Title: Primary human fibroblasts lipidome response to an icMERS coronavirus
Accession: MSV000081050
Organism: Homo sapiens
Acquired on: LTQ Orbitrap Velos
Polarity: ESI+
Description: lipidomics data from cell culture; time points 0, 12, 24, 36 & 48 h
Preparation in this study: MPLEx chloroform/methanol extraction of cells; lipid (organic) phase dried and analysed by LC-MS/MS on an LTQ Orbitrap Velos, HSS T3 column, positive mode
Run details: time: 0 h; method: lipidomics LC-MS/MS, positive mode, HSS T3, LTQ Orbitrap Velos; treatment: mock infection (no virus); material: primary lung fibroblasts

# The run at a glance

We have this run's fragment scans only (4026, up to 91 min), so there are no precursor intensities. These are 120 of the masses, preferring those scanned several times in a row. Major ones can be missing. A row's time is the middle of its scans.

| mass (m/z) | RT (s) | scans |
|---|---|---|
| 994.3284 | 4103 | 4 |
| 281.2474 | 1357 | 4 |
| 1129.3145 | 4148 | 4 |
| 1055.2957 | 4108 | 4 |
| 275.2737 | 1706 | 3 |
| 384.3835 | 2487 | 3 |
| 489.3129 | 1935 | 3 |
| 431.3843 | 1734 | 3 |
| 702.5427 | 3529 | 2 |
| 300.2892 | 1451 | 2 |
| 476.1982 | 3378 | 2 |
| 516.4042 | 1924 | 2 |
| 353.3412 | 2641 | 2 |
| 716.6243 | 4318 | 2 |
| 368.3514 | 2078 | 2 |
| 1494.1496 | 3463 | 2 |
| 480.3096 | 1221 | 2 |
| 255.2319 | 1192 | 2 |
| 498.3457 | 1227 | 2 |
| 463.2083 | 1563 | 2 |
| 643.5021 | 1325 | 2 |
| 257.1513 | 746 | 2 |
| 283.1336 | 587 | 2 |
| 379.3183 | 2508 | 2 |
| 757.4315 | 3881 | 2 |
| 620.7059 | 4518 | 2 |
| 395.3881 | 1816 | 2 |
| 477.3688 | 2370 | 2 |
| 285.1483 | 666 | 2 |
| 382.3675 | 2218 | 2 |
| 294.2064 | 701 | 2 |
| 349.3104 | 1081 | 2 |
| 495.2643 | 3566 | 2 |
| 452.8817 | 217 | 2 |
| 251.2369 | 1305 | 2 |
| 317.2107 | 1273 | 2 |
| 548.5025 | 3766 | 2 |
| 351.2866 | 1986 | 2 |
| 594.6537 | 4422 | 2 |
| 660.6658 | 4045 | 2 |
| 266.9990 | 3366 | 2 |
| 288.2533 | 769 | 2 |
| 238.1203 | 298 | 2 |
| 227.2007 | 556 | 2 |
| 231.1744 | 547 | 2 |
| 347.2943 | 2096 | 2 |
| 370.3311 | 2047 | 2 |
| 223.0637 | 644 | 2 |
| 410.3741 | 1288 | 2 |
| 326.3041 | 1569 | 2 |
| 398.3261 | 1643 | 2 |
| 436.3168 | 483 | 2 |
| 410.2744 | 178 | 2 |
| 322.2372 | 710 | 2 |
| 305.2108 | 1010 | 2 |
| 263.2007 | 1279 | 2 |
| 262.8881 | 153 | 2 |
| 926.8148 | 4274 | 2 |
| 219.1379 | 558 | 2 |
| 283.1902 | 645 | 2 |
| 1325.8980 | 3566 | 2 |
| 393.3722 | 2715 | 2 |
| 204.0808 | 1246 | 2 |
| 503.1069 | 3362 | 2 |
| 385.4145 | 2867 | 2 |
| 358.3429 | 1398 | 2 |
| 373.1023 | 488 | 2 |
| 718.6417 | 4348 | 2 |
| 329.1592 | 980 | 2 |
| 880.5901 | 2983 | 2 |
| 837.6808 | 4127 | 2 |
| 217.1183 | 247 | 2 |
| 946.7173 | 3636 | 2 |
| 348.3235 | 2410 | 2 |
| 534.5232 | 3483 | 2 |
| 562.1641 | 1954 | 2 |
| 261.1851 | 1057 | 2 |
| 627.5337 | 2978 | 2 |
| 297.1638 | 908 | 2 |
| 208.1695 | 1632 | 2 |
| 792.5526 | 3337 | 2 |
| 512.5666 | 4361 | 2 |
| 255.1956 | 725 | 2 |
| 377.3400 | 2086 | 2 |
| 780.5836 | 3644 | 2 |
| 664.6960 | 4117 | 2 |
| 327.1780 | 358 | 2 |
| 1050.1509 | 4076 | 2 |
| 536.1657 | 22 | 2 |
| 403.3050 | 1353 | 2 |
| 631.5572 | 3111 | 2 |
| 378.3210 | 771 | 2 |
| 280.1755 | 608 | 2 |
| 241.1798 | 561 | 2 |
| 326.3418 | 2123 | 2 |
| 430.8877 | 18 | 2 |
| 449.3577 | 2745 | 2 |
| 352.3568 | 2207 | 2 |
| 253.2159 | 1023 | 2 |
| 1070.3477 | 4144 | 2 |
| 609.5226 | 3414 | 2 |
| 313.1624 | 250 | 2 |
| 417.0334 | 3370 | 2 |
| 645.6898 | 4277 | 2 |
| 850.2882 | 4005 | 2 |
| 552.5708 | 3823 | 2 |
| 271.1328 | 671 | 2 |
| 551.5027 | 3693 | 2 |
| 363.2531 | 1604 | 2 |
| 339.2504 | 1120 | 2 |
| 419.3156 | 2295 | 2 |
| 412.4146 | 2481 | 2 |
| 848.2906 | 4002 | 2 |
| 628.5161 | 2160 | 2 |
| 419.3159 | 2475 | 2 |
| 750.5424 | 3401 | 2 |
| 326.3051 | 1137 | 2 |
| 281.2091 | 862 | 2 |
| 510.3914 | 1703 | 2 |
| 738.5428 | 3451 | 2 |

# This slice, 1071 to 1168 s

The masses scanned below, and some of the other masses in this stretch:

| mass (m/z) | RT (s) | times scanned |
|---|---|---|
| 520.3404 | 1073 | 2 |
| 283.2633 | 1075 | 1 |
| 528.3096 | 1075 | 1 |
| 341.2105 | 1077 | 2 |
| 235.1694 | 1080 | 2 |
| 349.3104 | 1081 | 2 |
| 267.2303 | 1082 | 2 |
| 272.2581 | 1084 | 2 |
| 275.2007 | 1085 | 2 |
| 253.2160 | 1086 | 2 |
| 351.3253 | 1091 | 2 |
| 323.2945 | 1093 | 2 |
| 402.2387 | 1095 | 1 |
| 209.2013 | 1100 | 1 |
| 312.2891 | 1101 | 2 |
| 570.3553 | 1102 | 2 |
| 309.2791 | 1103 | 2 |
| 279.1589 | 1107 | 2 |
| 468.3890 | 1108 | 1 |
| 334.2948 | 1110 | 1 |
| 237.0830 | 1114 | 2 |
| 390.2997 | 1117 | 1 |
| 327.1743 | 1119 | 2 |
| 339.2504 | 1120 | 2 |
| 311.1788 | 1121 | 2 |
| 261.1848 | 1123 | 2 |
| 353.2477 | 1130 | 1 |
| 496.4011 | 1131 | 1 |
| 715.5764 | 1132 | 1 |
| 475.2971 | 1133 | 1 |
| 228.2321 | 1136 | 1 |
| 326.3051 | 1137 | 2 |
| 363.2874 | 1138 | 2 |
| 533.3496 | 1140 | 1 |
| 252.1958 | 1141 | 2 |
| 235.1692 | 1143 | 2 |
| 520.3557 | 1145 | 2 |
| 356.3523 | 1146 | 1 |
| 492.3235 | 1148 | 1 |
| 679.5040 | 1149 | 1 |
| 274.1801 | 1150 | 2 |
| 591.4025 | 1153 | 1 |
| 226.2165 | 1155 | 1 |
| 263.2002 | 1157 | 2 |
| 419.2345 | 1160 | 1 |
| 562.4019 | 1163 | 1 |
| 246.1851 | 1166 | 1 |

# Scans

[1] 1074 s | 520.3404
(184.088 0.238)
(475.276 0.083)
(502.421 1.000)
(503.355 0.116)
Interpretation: The ion is C26H51NO7P+. A better scan would help confirm this. Much of the strong signal is not assigned to this ion.

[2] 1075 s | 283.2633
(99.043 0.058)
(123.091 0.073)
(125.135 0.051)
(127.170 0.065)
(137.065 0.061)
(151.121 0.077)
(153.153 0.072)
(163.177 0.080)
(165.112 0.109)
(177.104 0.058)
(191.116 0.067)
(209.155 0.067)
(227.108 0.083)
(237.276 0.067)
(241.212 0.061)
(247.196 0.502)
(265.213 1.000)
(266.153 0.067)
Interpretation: The ion is C18H35O2+. A better scan would help confirm this. Much of the strong signal is not assigned to this ion.

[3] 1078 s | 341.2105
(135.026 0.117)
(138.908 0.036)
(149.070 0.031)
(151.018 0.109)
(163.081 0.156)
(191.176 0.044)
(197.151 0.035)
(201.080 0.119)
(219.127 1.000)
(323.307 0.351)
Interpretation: The ion is C22H29O3+. A better scan would help confirm this. Much of the strong signal is not assigned to this ion.

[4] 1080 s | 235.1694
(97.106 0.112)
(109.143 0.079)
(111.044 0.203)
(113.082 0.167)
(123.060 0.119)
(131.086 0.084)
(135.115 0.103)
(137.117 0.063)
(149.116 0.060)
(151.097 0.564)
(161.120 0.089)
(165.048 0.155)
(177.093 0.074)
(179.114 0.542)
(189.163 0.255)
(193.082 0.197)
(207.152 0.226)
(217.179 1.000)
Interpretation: The ion is C15H23O2+. A better scan would help confirm this. Much of the strong signal is not assigned to this ion.

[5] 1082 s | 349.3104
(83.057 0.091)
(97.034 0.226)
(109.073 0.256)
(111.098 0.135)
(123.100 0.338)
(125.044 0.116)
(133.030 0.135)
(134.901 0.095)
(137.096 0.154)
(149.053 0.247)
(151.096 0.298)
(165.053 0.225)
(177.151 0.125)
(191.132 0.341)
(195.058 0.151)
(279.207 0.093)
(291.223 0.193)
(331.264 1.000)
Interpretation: The ion is C23H41O2+. A better scan would help confirm this. Much of the strong signal is not assigned to this ion.

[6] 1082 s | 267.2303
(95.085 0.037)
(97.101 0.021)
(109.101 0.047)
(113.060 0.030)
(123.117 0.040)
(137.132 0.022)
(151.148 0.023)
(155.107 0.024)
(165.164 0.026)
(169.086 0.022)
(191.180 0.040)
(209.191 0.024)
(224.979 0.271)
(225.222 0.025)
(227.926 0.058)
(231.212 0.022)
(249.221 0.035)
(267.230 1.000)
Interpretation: Neutral losses: H2O to 249.221. Low-mass fragments fit 165.164 C12H21+, 123.117 C9H15+, 113.060 C6H9O2+, 109.101 C8H13+, 95.085 C7H11+.

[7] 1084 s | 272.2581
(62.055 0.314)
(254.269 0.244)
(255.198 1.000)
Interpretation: The ion is C16H34NO2+. Much of the strong signal is not assigned to this ion.

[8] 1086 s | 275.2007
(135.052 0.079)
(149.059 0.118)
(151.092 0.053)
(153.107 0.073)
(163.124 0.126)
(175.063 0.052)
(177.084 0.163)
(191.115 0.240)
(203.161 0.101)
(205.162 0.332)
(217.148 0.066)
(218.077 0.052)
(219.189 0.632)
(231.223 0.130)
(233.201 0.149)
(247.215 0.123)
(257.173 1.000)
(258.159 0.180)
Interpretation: The ion is C18H27O2+. A better scan would help confirm this. Much of the strong signal is not assigned to this ion.

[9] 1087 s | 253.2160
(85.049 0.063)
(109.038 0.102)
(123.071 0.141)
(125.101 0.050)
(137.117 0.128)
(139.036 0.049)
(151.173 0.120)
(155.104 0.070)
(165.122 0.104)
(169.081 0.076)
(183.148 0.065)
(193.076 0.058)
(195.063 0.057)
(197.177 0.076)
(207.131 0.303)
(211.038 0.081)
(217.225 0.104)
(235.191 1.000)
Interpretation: The ion is C16H29O2+. A better scan would help confirm this. Much of the strong signal is not assigned to this ion.

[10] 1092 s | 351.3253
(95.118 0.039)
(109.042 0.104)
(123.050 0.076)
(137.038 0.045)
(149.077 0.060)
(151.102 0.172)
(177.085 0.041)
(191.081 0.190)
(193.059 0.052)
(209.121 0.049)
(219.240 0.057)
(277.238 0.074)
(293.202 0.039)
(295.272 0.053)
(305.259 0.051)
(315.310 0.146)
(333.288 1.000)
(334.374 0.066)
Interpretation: Ion formula probably C23H43O2+. A better scan would help confirm this. Much of the strong signal is not assigned to this ion.

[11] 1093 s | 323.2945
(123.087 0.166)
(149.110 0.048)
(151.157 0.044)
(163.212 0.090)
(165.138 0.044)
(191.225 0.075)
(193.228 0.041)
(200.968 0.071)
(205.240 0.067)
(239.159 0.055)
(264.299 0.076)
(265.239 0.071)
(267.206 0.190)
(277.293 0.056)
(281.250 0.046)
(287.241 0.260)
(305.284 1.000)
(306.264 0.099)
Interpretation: Ion C21H39O2+, likely [M+H]+ of C21H38O2; structure open.

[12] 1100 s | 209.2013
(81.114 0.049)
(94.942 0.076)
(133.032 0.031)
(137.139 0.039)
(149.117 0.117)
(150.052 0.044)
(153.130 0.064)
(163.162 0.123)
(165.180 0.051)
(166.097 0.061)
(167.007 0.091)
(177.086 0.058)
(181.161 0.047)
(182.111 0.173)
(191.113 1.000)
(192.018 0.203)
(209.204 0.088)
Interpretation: Not annotated.

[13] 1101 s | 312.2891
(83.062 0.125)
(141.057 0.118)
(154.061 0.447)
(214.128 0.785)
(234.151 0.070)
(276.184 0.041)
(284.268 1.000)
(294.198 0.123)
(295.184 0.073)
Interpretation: Ion formula probably C19H38NO2+. Much of the strong signal is not assigned to this ion.

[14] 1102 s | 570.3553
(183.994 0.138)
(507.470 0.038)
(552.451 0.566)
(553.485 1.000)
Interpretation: The ion is C30H53NO7P+. A better scan would help confirm this. Much of the strong signal is not assigned to this ion.

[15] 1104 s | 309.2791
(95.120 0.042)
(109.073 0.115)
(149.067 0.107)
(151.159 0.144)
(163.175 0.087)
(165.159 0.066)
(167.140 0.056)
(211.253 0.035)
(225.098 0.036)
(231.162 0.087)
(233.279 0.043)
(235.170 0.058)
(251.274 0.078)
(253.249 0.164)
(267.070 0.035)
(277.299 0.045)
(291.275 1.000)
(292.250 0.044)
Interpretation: The ion is C20H37O2+. A better scan would help confirm this. Much of the strong signal is not assigned to this ion.

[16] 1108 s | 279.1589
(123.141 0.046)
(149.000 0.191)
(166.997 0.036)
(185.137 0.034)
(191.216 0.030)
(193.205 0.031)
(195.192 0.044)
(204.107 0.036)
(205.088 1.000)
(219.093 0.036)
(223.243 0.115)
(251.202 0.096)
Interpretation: Ion formula probably C16H23O4+. Much of the strong signal is not assigned to this ion.

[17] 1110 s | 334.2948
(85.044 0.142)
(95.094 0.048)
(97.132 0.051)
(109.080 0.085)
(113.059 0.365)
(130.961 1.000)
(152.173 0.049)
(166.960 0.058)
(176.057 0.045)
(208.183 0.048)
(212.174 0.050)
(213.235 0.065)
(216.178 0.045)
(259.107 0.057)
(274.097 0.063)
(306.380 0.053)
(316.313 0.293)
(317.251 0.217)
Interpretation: Ion formula probably C18H40NO4+. Much of the strong signal is not assigned to this ion.

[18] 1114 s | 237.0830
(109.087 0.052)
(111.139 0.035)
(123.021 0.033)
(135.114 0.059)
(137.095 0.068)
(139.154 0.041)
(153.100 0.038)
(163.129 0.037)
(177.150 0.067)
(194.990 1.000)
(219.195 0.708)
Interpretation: Likely inorganic or metal-containing ion. A better scan would help confirm this.

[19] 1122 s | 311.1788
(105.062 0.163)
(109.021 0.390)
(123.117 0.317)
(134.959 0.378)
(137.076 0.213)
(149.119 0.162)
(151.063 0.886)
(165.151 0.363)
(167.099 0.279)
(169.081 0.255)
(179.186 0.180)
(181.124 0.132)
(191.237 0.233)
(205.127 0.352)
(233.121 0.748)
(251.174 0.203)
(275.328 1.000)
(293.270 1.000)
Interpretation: Low-mass fragments fit 123.117 C9H15+.

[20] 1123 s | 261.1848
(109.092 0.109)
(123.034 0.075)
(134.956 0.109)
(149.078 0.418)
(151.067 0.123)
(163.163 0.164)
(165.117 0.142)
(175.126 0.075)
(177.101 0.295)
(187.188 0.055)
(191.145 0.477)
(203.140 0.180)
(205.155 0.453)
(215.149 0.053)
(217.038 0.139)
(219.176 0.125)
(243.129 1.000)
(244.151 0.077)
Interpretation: The ion is C17H25O2+. A better scan would help confirm this. Much of the strong signal is not assigned to this ion.

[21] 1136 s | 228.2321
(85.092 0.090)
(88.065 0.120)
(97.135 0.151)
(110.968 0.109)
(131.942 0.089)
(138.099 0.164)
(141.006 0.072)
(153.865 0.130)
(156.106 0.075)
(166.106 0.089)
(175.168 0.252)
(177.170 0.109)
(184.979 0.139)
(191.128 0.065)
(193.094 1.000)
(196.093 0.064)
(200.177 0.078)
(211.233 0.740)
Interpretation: Ion formula probably C14H30NO+. Much of the strong signal is not assigned to this ion.

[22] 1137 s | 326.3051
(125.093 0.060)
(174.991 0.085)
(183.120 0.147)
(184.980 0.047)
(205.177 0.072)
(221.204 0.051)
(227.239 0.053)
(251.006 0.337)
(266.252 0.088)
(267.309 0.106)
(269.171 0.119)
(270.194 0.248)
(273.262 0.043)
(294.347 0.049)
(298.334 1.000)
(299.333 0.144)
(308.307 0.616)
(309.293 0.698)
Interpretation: The ion is C20H40NO2+. Much of the strong signal is not assigned to this ion.

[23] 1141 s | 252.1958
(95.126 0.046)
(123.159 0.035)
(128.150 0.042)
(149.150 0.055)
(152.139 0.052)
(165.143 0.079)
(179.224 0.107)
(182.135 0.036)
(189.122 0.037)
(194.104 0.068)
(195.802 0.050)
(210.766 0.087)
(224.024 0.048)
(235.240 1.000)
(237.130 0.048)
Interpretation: Ion formula probably C15H26NO2+. Much of the strong signal is not assigned to this ion.

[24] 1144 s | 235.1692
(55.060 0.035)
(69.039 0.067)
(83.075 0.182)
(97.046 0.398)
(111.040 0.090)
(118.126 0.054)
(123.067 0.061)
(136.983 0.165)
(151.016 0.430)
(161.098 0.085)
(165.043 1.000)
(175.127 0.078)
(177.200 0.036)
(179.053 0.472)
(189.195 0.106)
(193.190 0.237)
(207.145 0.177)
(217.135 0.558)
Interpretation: The ion is C15H23O2+. A better scan would help confirm this. Much of the strong signal is not assigned to this ion.

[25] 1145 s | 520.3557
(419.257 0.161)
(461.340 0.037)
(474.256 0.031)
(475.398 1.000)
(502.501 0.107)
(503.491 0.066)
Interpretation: Ion formula probably C30H51NO4P+. A better scan would help confirm this. Much of the strong signal is not assigned to this ion.

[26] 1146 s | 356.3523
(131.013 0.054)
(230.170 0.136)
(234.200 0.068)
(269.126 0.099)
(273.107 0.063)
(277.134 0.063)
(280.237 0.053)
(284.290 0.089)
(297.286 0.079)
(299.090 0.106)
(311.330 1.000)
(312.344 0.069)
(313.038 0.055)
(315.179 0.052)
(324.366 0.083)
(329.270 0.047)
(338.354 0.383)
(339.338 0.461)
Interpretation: The ion is C22H46NO2+. Much of the strong signal is not assigned to this ion.

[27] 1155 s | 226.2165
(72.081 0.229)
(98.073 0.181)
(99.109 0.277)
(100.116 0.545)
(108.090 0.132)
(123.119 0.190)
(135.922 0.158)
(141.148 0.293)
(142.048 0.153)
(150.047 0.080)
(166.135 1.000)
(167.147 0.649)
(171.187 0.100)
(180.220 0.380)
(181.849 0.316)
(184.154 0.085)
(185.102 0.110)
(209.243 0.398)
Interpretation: Ion formula probably C14H28NO+. Much of the strong signal is not assigned to this ion.

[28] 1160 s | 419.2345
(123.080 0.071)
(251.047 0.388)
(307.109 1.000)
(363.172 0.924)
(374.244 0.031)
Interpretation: Assigned product ions: 363.172 C20H28O4P+, 307.109 C16H20O4P+, 251.047 C12H12O4P+, 123.080 C8H11O+. [M+H]+ of C24H35O4P; a weak lead is CC(C)(C)c1ccc(OP(=O)(O)Oc2ccccc2C(C)(C)C)c(C(C)(C)C)c1 or something close to it. Likely class: Organic phosphoric acids and derivatives.
Possible structures for C24H35O4P [M+H]+ (probability):
CC(C)(C)c1ccc(OP(=O)(O)Oc2ccccc2C(C)(C)C)c(C(C)(C)C)c1, p=0.11
CC(C)(C)c1ccc(OP(=O)(O)Oc2ccc(C(C)(C)C)cc2C(C)(C)C)cc1 (in silico), p=0.05
other, p=0.84

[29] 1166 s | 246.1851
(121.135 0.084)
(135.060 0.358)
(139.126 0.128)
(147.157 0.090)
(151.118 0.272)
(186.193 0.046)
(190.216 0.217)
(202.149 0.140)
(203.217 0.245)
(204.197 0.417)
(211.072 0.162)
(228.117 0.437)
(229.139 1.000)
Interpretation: Ion formula probably C16H24NO+. Much of the strong signal is not assigned to this ion.

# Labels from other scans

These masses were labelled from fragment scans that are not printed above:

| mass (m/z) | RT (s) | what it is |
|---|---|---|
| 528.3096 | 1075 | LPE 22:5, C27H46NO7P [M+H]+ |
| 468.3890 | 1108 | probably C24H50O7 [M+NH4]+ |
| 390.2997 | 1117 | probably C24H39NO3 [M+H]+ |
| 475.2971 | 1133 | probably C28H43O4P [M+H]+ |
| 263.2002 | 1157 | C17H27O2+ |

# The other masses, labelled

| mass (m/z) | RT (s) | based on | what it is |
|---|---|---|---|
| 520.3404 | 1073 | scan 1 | probably C26H51NO7P+ (the spectrum may be mixed) |
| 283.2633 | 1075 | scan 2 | probably C18H35O2+ (the spectrum may be mixed) |
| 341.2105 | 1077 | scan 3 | probably C22H29O3+ (the spectrum may be mixed) |
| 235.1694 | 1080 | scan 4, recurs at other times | probably C15H23O2+ (the spectrum may be mixed) (perhaps background, or a peak's tail) |
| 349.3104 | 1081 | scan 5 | probably C23H41O2+ (the spectrum may be mixed) |
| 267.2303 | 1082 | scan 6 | unknown |
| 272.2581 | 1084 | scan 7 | probably C16H34NO2+ (the spectrum may be mixed) |
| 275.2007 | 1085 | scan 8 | probably C18H27O2+ (the spectrum may be mixed) |
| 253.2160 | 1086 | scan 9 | probably C16H29O2+ (the spectrum may be mixed) |
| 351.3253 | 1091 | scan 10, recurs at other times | tentatively C23H43O2+ (the spectrum may be mixed) (perhaps background, or a peak's tail) |
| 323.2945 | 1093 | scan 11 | probably C21H38O2 [M+H]+ |
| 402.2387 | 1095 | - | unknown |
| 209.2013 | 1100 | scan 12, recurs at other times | unknown (perhaps background, or a peak's tail) |
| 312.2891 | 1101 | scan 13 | tentatively C19H38NO2+ (the spectrum may be mixed) |
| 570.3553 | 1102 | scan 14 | probably C30H53NO7P+ (the spectrum may be mixed) |
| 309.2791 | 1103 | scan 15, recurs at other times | probably C20H37O2+ (the spectrum may be mixed) (perhaps background, or a peak's tail) |
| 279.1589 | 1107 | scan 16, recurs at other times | tentatively C16H23O4+ (the spectrum may be mixed) (perhaps background, or a peak's tail) |
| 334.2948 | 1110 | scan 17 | tentatively C18H40NO4+ (the spectrum may be mixed) |
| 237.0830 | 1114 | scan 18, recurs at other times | probably an inorganic or metal-containing ion (perhaps background, or a peak's tail) |
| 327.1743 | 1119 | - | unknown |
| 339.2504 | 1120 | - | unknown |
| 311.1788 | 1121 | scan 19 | unknown |
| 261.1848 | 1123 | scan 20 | probably C17H25O2+ (the spectrum may be mixed) |
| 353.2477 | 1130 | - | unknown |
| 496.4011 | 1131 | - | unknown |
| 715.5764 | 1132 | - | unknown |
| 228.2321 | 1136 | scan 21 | tentatively C14H30NO+ (the spectrum may be mixed) |
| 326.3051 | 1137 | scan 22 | probably C20H40NO2+ (the spectrum may be mixed) |
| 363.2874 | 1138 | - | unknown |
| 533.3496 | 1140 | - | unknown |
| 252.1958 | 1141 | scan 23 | tentatively C15H26NO2+ (the spectrum may be mixed) |
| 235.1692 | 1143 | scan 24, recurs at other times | probably C15H23O2+ (the spectrum may be mixed) (perhaps background, or a peak's tail) |
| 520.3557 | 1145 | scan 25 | tentatively C30H51NO4P+ (the spectrum may be mixed) |
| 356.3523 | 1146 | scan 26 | probably C22H46NO2+ (the spectrum may be mixed) |
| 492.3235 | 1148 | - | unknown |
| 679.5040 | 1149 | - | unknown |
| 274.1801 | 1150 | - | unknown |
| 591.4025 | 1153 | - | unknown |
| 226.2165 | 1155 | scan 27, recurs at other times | tentatively C14H28NO+ (the spectrum may be mixed) (perhaps background, or a peak's tail) |
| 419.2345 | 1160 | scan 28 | tentatively CC(C)(C)c1ccc(OP(=O)(O)Oc2ccccc2C(C)(C)C)c(C(C)(C)C)c1 or an isomer, C24H35O4P [M+H]+, usually a lab contaminant |
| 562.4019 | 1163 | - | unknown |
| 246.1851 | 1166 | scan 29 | tentatively C16H24NO+ (the spectrum may be mixed) |